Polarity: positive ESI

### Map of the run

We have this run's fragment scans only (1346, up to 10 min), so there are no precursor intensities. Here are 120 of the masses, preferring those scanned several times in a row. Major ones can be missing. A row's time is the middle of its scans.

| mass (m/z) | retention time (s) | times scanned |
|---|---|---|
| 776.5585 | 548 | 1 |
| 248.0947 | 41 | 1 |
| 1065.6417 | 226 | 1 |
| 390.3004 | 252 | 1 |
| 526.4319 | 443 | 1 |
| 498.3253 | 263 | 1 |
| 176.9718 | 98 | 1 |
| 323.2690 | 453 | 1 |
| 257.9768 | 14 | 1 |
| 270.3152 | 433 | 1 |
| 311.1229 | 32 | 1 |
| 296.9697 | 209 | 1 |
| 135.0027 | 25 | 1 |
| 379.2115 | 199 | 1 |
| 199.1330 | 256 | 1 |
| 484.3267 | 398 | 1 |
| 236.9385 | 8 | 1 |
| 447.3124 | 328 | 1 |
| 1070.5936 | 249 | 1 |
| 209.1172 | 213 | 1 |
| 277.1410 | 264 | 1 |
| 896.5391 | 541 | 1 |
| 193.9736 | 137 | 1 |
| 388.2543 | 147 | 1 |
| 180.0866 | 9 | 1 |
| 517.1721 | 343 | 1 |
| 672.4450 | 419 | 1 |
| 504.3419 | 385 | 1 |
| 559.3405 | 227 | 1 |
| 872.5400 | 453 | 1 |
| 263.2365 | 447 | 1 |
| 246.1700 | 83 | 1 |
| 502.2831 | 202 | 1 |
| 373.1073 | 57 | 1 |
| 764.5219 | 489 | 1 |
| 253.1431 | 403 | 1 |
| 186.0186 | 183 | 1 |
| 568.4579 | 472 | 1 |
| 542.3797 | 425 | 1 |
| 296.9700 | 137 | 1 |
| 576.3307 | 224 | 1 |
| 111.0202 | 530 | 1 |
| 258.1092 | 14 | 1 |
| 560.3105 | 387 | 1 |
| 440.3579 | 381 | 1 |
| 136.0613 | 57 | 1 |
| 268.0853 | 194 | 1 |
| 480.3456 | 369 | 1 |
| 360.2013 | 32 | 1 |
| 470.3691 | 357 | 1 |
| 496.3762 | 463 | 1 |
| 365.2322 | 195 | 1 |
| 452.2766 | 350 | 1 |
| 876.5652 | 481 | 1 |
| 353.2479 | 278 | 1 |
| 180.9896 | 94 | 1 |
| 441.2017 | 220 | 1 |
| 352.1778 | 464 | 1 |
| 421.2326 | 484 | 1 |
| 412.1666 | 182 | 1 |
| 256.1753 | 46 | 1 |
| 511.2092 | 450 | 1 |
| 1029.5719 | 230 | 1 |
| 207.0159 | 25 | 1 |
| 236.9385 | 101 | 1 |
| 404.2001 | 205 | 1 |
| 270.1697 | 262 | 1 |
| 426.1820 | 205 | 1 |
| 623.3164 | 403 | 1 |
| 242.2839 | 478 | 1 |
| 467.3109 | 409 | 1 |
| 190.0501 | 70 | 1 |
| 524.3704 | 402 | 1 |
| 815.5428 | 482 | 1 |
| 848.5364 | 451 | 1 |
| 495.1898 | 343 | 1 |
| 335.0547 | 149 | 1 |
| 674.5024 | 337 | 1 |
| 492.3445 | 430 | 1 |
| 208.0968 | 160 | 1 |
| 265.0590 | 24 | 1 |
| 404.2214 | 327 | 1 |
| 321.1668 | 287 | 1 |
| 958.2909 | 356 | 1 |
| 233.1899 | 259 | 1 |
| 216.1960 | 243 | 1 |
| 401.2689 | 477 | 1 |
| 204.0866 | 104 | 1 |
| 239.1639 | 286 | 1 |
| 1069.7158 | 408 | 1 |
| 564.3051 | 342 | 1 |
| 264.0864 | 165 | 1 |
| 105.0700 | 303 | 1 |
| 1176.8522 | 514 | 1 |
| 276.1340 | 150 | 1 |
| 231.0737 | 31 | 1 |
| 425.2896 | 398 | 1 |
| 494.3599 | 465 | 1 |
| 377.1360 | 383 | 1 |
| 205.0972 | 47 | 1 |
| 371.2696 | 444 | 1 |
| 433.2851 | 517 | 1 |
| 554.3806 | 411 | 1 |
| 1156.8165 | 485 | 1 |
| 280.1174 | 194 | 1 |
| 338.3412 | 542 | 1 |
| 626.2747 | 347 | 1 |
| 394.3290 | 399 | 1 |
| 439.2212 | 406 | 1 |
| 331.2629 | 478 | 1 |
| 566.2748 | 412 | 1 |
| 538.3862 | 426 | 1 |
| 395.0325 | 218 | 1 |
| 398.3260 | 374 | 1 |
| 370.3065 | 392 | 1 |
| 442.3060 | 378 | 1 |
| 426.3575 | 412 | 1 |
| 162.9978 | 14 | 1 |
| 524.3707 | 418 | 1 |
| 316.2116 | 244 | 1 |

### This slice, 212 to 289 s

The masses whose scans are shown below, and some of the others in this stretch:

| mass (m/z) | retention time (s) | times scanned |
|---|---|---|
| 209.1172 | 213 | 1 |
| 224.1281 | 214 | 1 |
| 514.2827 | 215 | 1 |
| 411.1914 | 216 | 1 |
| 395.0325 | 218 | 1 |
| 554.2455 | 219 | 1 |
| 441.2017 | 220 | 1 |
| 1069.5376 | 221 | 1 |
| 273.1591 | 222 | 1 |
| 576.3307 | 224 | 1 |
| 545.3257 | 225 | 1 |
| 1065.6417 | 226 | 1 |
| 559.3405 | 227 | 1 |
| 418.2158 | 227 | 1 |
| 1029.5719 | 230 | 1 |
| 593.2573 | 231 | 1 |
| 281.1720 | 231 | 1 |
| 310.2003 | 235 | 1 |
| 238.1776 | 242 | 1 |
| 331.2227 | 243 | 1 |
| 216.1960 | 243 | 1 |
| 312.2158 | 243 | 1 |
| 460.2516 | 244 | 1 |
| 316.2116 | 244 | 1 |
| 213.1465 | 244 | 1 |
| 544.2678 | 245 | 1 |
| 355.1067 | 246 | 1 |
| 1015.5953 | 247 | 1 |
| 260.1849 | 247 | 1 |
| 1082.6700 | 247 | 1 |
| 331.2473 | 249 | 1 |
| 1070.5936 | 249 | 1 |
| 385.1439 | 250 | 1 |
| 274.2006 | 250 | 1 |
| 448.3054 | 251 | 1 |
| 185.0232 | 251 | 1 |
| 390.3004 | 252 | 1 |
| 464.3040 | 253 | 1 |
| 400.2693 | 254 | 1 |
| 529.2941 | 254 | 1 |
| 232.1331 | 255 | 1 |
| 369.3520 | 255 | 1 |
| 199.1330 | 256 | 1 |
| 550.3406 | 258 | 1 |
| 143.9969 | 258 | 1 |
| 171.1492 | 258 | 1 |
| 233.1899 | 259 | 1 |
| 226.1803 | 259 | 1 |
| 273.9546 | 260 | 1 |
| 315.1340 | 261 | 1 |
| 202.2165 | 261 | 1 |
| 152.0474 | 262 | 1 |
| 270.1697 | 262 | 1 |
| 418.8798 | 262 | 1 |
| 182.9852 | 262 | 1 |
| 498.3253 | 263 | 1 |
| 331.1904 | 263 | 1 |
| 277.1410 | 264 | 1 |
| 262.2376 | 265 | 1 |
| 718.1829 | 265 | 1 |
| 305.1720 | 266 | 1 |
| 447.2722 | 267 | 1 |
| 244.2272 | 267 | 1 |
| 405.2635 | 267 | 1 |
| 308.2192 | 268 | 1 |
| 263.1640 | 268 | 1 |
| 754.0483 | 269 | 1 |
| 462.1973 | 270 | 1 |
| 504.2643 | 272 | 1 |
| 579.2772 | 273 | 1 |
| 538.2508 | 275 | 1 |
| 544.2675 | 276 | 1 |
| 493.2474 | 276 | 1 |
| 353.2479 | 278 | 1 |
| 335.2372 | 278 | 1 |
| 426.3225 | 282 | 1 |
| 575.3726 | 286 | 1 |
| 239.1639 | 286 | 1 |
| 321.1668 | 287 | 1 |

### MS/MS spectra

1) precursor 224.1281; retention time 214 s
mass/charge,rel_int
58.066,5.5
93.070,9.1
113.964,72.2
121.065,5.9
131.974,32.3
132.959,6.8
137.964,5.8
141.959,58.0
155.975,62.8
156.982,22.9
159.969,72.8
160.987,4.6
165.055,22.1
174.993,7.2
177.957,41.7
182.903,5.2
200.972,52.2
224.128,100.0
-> Ion formula probably C12H18NO3+. This spectrum alone may not be enough to confirm it. Much of the strong signal is not assigned to this ion.

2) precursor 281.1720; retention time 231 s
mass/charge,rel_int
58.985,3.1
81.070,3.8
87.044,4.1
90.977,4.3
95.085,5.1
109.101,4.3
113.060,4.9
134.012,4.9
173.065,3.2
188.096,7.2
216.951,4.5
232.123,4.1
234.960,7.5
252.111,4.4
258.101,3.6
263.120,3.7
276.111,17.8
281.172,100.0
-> The ion is C14H26NaO4+. Another ion of the same compound would help confirm this.

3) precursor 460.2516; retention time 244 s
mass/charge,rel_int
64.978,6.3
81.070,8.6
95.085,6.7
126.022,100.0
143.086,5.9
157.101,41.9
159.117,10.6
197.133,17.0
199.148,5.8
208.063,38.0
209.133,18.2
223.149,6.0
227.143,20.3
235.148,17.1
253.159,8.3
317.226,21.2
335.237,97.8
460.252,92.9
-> Ion formula probably C26H38NO4S+.
Annotated peaks: 81.070: C6H9+; 95.085: C7H11+; 126.022: C2H8NO3S+; 143.086: C11H11+; 157.101: C12H13+; 159.117: C12H15+; 197.133: C15H17+; 199.148: C15H19+; 208.063: C7H14NO4S+; 209.133: C16H17+; 223.149: C17H19+; 227.143: C16H19O+; 235.148: C18H19+; 253.159: C18H21O+; 317.226: C24H29+; 335.237: C24H31O+ (C2H7NO3S lost); 460.252: C26H38NO4S+ (precursor)
Possible structures for C26H41NO6S [M+H-2H2O]+ (probability): CC(CCC(=O)NCCS(=O)(=O)O)C1CCC2C3C(=O)CC4CC(O)CCC4(C)C3C=CC12C (in silico): 12%; not listed: 88%

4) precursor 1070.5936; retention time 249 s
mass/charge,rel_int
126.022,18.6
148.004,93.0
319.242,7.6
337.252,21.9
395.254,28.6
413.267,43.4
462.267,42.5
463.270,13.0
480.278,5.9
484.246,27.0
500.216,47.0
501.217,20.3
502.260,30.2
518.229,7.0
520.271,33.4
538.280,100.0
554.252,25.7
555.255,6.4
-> The ion is C52H93N3NaO14S2+. Another ion of the same compound would help confirm this.
Annotated peaks: 126.022: C2H8NO3S+

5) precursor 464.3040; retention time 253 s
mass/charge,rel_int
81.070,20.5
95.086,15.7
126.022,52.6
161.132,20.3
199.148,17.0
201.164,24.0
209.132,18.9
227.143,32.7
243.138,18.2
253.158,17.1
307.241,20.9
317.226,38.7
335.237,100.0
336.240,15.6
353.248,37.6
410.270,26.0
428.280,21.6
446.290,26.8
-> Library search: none. No confident formula. Fragments with one fitting formula: 161.132 C12H17+, 95.086 C7H11+, 81.070 C6H9+.

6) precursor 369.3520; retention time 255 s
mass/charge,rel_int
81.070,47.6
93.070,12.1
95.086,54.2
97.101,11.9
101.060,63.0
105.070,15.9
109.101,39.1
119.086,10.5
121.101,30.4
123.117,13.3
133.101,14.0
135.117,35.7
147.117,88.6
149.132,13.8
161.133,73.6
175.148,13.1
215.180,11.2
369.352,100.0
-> Tentatively 5-beta-cholestan-3-beta,6-beta-diol, CC(C)CCCC(C)C1CCC2C3CC(O)C4CC(O)CCC4(C)C3CCC12C or a related isomer (C27H48O2, [M+H-2H2O]+). Likely class: Steroids and steroid derivatives.
Annotated peaks: 81.070: C6H9+; 93.070: C7H9+; 95.086: C7H11+; 97.101: C7H13+; 105.070: C8H9+; 109.101: C8H13+; 119.086: C9H11+; 121.101: C9H13+; 123.117: C9H15+; 133.101: C10H13+; 135.117: C10H15+; 147.117: C11H15+; 149.132: C11H17+; 161.133: C12H17+; 175.148: C13H19+ (C14H26 lost); 215.180: C16H23+ (C11H22 lost); 369.352: C27H45+ (precursor)

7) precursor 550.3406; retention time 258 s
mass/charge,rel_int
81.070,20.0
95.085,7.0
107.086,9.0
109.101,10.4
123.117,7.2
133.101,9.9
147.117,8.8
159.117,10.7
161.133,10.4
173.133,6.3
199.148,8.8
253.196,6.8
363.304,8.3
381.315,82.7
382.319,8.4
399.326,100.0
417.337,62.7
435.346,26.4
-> The ion is C27H52NO8S+.

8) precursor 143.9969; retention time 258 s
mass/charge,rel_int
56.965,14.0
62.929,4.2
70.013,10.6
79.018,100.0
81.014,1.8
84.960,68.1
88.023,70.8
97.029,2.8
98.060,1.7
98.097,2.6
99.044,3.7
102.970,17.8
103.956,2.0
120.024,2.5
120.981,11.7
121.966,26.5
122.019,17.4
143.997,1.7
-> Likely inorganic or metal-containing ion. A better scan would help confirm this.

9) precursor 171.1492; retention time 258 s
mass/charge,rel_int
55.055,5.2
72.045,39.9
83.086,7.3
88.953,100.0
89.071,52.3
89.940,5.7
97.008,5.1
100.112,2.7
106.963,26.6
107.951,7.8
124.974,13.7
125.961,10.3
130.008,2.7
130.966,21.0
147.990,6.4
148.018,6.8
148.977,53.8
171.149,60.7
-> Ion C9H19N2O+, likely [M+H]+ of C9H18N2O; structure open. Much of the strong signal is not assigned to this ion.

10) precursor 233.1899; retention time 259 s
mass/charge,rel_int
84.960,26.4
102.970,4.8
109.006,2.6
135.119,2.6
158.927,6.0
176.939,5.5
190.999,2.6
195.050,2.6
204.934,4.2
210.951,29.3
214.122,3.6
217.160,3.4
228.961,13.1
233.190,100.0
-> Ion formula probably C16H25O+. Another ion of the same compound would help confirm this.

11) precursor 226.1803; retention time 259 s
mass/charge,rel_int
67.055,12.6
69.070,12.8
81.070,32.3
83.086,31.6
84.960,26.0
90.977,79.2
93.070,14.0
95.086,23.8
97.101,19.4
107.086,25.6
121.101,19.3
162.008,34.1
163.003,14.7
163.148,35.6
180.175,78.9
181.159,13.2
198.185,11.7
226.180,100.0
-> Ion formula probably C13H24NO2+.
Annotated peaks: 67.055: C5H7+ (C8H17NO2 lost); 69.070: C5H9+ (C8H15NO2 lost); 81.070: C6H9+ (C7H15NO2 lost); 83.086: C6H11+ (C7H13NO2 lost); 93.070: C7H9+ (C6H15NO2 lost); 95.086: C7H11+ (C6H13NO2 lost); 97.101: C7H13+ (C6H11NO2 lost); 107.086: C8H11+ (C5H13NO2 lost); 121.101: C9H13+ (C4H11NO2 lost); 163.148: C12H19+ (CH5NO2 lost); 180.175: C12H22N+ (CH2O2 lost); 181.159: C12H21O+ (CH3NO lost); 198.185: C12H24NO+ (CO lost); 226.180: C13H24NO2+ (precursor)

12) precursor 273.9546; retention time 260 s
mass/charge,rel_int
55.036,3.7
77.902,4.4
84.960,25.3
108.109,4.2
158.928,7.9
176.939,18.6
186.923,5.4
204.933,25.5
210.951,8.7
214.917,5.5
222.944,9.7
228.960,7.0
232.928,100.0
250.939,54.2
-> Likely inorganic or metal-containing ion.

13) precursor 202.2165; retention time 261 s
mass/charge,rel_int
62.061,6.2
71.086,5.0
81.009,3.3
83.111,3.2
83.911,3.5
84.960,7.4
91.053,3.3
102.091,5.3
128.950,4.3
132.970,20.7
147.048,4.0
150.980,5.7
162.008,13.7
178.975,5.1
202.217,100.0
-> Ion C12H28NO+, likely [M+H]+ of C12H27NO; structure open.

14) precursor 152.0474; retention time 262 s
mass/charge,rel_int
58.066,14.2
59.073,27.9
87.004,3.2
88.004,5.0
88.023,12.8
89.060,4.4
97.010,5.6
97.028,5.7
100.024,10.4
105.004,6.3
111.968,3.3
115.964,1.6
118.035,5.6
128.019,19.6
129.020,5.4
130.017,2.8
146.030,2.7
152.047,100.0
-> Ion formula probably C6H11KNO+. Another ion of the same compound would help confirm this.

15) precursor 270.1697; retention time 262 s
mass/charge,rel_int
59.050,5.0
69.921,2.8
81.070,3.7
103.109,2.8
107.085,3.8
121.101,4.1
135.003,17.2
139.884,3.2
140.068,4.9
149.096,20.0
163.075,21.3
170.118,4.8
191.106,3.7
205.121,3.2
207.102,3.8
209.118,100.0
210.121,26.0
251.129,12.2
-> Ion formula probably C14H24NO4+. Another ion of the same compound would help confirm this.
Annotated peaks: 59.050: C3H7O+; 121.101: C9H13+ (C5H11NO4 lost); 149.096: C10H13O+ (C4H11NO3 lost); 170.118: C9H16NO2+ (C5H8O2 lost); 209.118: C12H17O3+ (C2H7NO lost)

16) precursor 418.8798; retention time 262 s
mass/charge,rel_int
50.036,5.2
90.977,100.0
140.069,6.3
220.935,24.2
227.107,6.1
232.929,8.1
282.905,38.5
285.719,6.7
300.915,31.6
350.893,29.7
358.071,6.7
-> Likely inorganic or metal-containing ion.

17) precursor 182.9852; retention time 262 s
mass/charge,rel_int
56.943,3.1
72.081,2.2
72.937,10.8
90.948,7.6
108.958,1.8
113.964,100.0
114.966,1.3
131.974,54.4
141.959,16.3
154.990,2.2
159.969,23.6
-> Likely inorganic or metal-containing ion.

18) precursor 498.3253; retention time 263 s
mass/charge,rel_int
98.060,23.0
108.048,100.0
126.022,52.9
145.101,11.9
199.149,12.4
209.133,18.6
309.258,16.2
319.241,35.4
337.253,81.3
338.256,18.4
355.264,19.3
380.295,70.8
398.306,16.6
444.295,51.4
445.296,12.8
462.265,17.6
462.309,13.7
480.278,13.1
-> Tentatively CC(CCC(=O)NCCS(C)=O)C1CCC2C3C(O)CC4CC(O)CCC4(C)C3CC(O)C12C (C27H47NO5S, [M+H]+). Likely class: Steroids and steroid derivatives.
Annotated peaks: 98.060: C5H8NO+; 108.048: C3H10NOS+; 126.022: C2H8NO3S+; 145.101: C11H13+; 199.149: C15H19+; 209.133: C16H17+; 319.241: C24H31+; 337.253: C24H33O+; 355.264: C24H35O2+; 380.295: C26H38NO+; 398.306: C26H40NO2+; 444.295: C27H42NO2S+ (3 H2O lost)
Possible structures for C27H47NO5S [M+H]+ (probability): CC(CCC(=O)NCCS(C)=O)C1CCC2C3C(O)CC4CC(O)CCC4(C)C3CC(O)C12C: 54%; not listed: 46%

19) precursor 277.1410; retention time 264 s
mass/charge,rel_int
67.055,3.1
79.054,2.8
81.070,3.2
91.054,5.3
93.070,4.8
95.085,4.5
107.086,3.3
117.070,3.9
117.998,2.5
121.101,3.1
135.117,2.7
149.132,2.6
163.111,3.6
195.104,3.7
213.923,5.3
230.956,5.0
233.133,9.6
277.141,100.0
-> Ion C14H22NaO4+, likely [M+Na]+ of C14H22O4; structure open. Another ion of the same compound would help confirm this.
Annotated peaks: 67.055: C5H7+; 79.054: C6H7+ (C8H15NaO4 lost); 81.070: C6H9+ (C8H13NaO4 lost); 91.054: C7H7+ (C7H15NaO4 lost); 93.070: C7H9+ (C7H13NaO4 lost); 95.085: C7H11+ (C7H11NaO4 lost); 107.086: C8H11+ (C6H11NaO4 lost); 117.070: C9H9+; 121.101: C9H13+ (C5H9NaO4 lost); 135.117: C10H15+ (C4H7NaO4 lost); 149.132: C11H17+ (C3H5NaO4 lost); 163.111: C11H15O+ (C3H7NaO3 lost); 277.141: C14H22NaO4+ (precursor)

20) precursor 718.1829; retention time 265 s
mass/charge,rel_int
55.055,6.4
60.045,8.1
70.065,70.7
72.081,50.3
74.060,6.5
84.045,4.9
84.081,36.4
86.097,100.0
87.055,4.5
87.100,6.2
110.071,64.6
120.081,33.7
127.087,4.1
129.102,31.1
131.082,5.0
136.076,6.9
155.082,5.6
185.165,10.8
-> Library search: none. No confident formula. Fragments with one fitting formula: 155.082 C7H11N2O2+, 136.076 C8H10NO+, 131.082 C5H11N2O2+, 129.102 C6H13N2O+, 120.081 C8H10N+, 110.071 C5H8N3+, 86.097 C5H12N+, 84.081 C5H10N+, 74.060 C3H8NO+, 72.081 C4H10N+, 70.065 C4H8N+, 60.045 C2H6NO+, 55.055 C4H7+.

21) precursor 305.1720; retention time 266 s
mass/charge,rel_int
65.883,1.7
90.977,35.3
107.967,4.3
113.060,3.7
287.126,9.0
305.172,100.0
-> Ion formula probably C16H26NaO4+. Another ion of the same compound would help confirm this.

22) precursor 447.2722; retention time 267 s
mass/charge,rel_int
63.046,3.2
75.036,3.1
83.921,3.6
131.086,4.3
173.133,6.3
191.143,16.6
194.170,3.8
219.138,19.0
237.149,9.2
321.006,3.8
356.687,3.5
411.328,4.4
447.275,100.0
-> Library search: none. Candidate ion formulas, none certain: C26H39O6+ 0.11. Fragments with one fitting formula: 173.133 C13H17+, 131.086 C10H11+.

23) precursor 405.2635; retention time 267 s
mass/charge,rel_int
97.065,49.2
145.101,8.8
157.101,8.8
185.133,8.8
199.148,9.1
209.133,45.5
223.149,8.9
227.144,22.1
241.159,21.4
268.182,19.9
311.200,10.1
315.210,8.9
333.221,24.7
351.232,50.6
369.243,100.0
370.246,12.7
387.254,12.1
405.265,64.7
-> Tentatively 7alpha,12alpha-dihydroxy-3-oxochol-4-en-24-oate, CC(CCC(=O)O)C1CCC2C3C(O)CC4=CC(=O)CCC4(C)C3CC(O)C12C or a related isomer (C24H36O5, [M+H]+).
Annotated peaks: 97.065: C6H9O+; 145.101: C11H13+; 157.101: C12H13+; 185.133: C14H17+; 199.148: C15H19+; 209.133: C16H17+; 227.144: C16H19O+ (C8H18O4 lost); 241.159: C17H21O+ (C7H16O4 lost); 268.182: C19H24O+•; 311.200: C21H27O2+; 315.210: C24H27+; 333.221: C24H29O+; 351.232: C24H31O2+ (3 H2O lost); 369.243: C24H33O3+ (2 H2O lost); 387.254: C24H35O4+ (H2O lost); 405.265: C24H37O5+ (precursor)
Possible structures for C24H36O5 [M+H]+ (probability): 7alpha,12alpha-dihydroxy-3-oxochol-4-en-24-oate, CC(CCC(=O)O)C1CCC2C3C(O)CC4=CC(=O)CCC4(C)C3CC(O)C12C: 36%; 3alpha,12alpha-Dihydroxy-6-oxo-5beta-chol-7-en-24-oic Acid, CC(CCC(=O)O)C1CCC2C3=CC(=O)C4CC(O)CCC4(C)C3CC(O)C21C: 12%; not listed: 52%

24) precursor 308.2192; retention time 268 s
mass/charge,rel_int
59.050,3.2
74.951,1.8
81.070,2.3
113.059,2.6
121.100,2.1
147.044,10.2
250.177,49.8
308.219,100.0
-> Ion formula probably C16H31NNaO3+.
Annotated peaks: 59.050: C3H7O+; 81.070: C6H9+; 113.059: C6H9O2+ (C10H22NNaO lost); 250.177: C13H25NNaO2+ (C3H6O lost); 308.219: C16H31NNaO3+ (precursor)
Possible structures for C16H31NO3 [M+Na]+ (probability): CC=COC(C)COCCNC(=O)CCCCCCC (in silico): 11%; Gly-C14:0, CCCCCCCCCCCCCC(=O)NCC(=O)O: 8%; 3-[dodecanoyl(methyl)amino]propanoic acid, CCCCCCCCCCCC(=O)N(C)CCC(=O)O: 4%; not listed: 77%

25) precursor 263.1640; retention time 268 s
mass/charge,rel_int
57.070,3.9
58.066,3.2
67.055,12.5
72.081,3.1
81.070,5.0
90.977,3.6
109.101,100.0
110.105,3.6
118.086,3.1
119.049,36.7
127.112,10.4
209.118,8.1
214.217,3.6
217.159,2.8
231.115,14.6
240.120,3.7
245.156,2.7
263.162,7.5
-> Ion formula probably C16H23O3+.
Annotated peaks: 67.055: C5H7+ (C11H16O3 lost); 81.070: C6H9+ (C10H14O3 lost); 109.101: C8H13+ (C8H10O3 lost); 119.049: C8H7O+ (C8H16O2 lost); 127.112: C8H15O+ (C8H8O2 lost); 209.118: C12H17O3+ (C4H6 lost); 263.162: C16H23O3+ (precursor)
Possible structures for C16H22O3 [M+H]+ (probability): (3-hydroxy-2,2,4,4-tetramethylcyclobutyl) 4-methylbenzoate, Cc1ccc(C(=O)OC2C(C)(C)C(O)C2(C)C)cc1: 10%; not listed: 90%

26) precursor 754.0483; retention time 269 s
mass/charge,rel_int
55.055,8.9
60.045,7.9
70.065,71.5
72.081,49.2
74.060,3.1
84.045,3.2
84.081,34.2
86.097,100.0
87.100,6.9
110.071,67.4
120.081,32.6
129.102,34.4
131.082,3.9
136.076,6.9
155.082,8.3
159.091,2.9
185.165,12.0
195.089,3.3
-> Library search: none. No confident formula. Fragments with one fitting formula: 155.082 C7H11N2O2+, 136.076 C8H10NO+, 129.102 C6H13N2O+, 120.081 C8H10N+, 110.071 C5H8N3+, 86.097 C5H12N+, 84.081 C5H10N+, 72.081 C4H10N+, 70.065 C4H8N+, 60.045 C2H6NO+, 55.055 C4H7+.

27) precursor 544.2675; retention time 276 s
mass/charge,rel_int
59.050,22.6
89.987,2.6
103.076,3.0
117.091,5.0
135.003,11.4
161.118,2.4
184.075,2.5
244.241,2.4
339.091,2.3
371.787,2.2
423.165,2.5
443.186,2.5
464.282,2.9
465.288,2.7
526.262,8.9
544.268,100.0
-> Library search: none. No confident formula. Fragments with one fitting formula: 161.118 C8H17O3+, 117.091 C6H13O2+, 103.076 C5H11O2+, 59.050 C3H7O+.

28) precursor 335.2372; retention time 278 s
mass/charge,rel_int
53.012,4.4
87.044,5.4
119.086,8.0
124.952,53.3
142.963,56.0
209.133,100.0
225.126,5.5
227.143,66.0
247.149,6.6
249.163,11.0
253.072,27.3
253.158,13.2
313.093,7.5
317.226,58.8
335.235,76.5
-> Ion formula probably C24H31O+. A better scan would help confirm this.
Annotated peaks: 119.086: C9H11+; 209.133: C16H17+ (C8H14O lost); 227.143: C16H19O+ (C8H12 lost); 247.149: C19H19+ (C5H12O lost); 249.163: C19H21+ (C5H10O lost); 253.158: C18H21O+ (C6H10 lost); 317.226: C24H29+ (H2O lost); 335.235: C24H31O+ (precursor)

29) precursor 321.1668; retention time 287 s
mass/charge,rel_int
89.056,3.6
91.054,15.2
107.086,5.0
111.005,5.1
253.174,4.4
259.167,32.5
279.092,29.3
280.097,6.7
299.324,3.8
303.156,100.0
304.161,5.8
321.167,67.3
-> Ion formula probably C16H26NaO5+.
Annotated peaks: 91.054: C7H7+; 107.086: C8H11+; 111.005: C3H4NaO3+; 259.167: C15H24NaO2+ (CH2O3 lost); 303.156: C16H24NaO4+ (H2O lost); 321.167: C16H26NaO5+ (precursor)

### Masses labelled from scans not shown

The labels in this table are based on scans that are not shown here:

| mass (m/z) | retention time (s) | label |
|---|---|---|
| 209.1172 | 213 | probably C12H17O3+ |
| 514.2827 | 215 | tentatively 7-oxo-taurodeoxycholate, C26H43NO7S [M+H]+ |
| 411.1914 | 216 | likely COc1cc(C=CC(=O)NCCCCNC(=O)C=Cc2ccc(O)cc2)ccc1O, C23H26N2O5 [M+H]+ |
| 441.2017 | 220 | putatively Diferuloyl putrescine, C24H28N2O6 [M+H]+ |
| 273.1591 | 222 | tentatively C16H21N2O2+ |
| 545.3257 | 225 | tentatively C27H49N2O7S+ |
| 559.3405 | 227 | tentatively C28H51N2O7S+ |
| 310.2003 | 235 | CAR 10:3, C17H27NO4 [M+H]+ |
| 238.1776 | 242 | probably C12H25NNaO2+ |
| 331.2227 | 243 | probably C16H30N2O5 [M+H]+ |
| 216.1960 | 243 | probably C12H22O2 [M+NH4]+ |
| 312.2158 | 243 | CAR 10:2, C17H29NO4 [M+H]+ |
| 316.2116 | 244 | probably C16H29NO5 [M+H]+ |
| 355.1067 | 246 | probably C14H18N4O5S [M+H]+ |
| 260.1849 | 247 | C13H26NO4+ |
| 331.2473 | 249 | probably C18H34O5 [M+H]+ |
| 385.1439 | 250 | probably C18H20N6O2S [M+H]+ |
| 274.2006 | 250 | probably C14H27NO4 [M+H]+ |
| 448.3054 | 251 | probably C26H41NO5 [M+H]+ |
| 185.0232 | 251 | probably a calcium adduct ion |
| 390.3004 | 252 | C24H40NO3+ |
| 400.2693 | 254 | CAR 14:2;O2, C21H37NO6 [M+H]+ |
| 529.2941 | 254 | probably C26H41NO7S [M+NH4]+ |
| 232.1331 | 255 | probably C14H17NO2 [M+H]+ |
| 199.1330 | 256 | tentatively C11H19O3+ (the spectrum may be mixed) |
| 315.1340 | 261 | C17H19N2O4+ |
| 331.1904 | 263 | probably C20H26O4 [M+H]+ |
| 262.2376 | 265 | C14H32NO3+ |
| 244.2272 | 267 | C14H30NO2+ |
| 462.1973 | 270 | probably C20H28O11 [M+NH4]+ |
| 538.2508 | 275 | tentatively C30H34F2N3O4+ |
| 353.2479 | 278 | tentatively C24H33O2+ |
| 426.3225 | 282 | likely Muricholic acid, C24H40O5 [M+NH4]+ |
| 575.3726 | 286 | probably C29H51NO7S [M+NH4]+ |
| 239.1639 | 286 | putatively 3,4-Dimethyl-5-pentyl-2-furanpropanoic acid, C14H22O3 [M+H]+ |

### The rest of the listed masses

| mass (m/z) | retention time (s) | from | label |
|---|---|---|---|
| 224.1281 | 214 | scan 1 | tentatively C12H18NO3+ (the spectrum may be mixed) |
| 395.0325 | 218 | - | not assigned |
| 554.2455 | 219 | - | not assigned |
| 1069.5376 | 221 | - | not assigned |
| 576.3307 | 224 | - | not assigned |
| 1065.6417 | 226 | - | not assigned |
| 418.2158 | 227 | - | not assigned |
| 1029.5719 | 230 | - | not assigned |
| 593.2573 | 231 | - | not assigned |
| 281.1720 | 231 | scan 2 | probably C14H26NaO4+ |
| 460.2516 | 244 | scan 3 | tentatively C26H38NO4S+ |
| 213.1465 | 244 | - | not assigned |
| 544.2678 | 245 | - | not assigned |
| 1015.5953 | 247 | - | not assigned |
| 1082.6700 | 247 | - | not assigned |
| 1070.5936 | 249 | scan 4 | probably C52H93N3NaO14S2+ |
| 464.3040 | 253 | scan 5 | not assigned |
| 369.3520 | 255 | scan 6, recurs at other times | tentatively 5-beta-cholestan-3-beta,6-beta-diol or an isomer, C27H48O2 [M+H-2H2O]+ (perhaps background, or a peak's tail) |
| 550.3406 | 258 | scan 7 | probably C27H52NO8S+ |
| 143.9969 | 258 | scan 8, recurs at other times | probably an inorganic or metal-containing ion (perhaps background, or a peak's tail) |
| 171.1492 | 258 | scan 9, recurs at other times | probably C9H18N2O [M+H]+ (the spectrum may be mixed) (perhaps background, or a peak's tail) |
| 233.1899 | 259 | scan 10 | tentatively C16H25O+ |
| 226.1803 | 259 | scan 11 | tentatively C13H24NO2+ |
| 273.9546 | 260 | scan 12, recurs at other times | probably an inorganic or metal-containing ion (perhaps background, or a peak's tail) |
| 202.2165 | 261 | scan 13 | probably C12H27NO [M+H]+ |
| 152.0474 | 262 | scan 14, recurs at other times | tentatively C6H11KNO+ (perhaps background, or a peak's tail) |
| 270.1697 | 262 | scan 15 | tentatively C14H24NO4+ |
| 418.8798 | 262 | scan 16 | probably an inorganic or metal-containing ion |
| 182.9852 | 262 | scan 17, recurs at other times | probably an inorganic or metal-containing ion (perhaps background, or a peak's tail) |
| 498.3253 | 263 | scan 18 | tentatively CC(CCC(=O)NCCS(C)=O)C1CCC2C3C(O)CC4CC(O)CCC4(C)C3CC(O)C12C, C27H47NO5S [M+H]+ |
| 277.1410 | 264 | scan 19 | probably C14H22O4 [M+Na]+ |
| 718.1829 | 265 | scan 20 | not assigned |
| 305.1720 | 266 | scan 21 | tentatively C16H26NaO4+ |
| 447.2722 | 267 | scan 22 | not assigned |
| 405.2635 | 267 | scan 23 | tentatively 7alpha,12alpha-dihydroxy-3-oxochol-4-en-24-oate or an isomer, C24H36O5 [M+H]+ |
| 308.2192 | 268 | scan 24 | tentatively C16H31NNaO3+ |
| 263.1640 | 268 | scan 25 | tentatively C16H23O3+ |
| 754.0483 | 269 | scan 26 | not assigned |
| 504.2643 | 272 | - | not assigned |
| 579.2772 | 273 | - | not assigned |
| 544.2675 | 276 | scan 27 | not assigned |
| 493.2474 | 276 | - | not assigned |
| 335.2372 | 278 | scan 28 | tentatively C24H31O+ |
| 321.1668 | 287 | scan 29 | tentatively C16H26NaO5+ |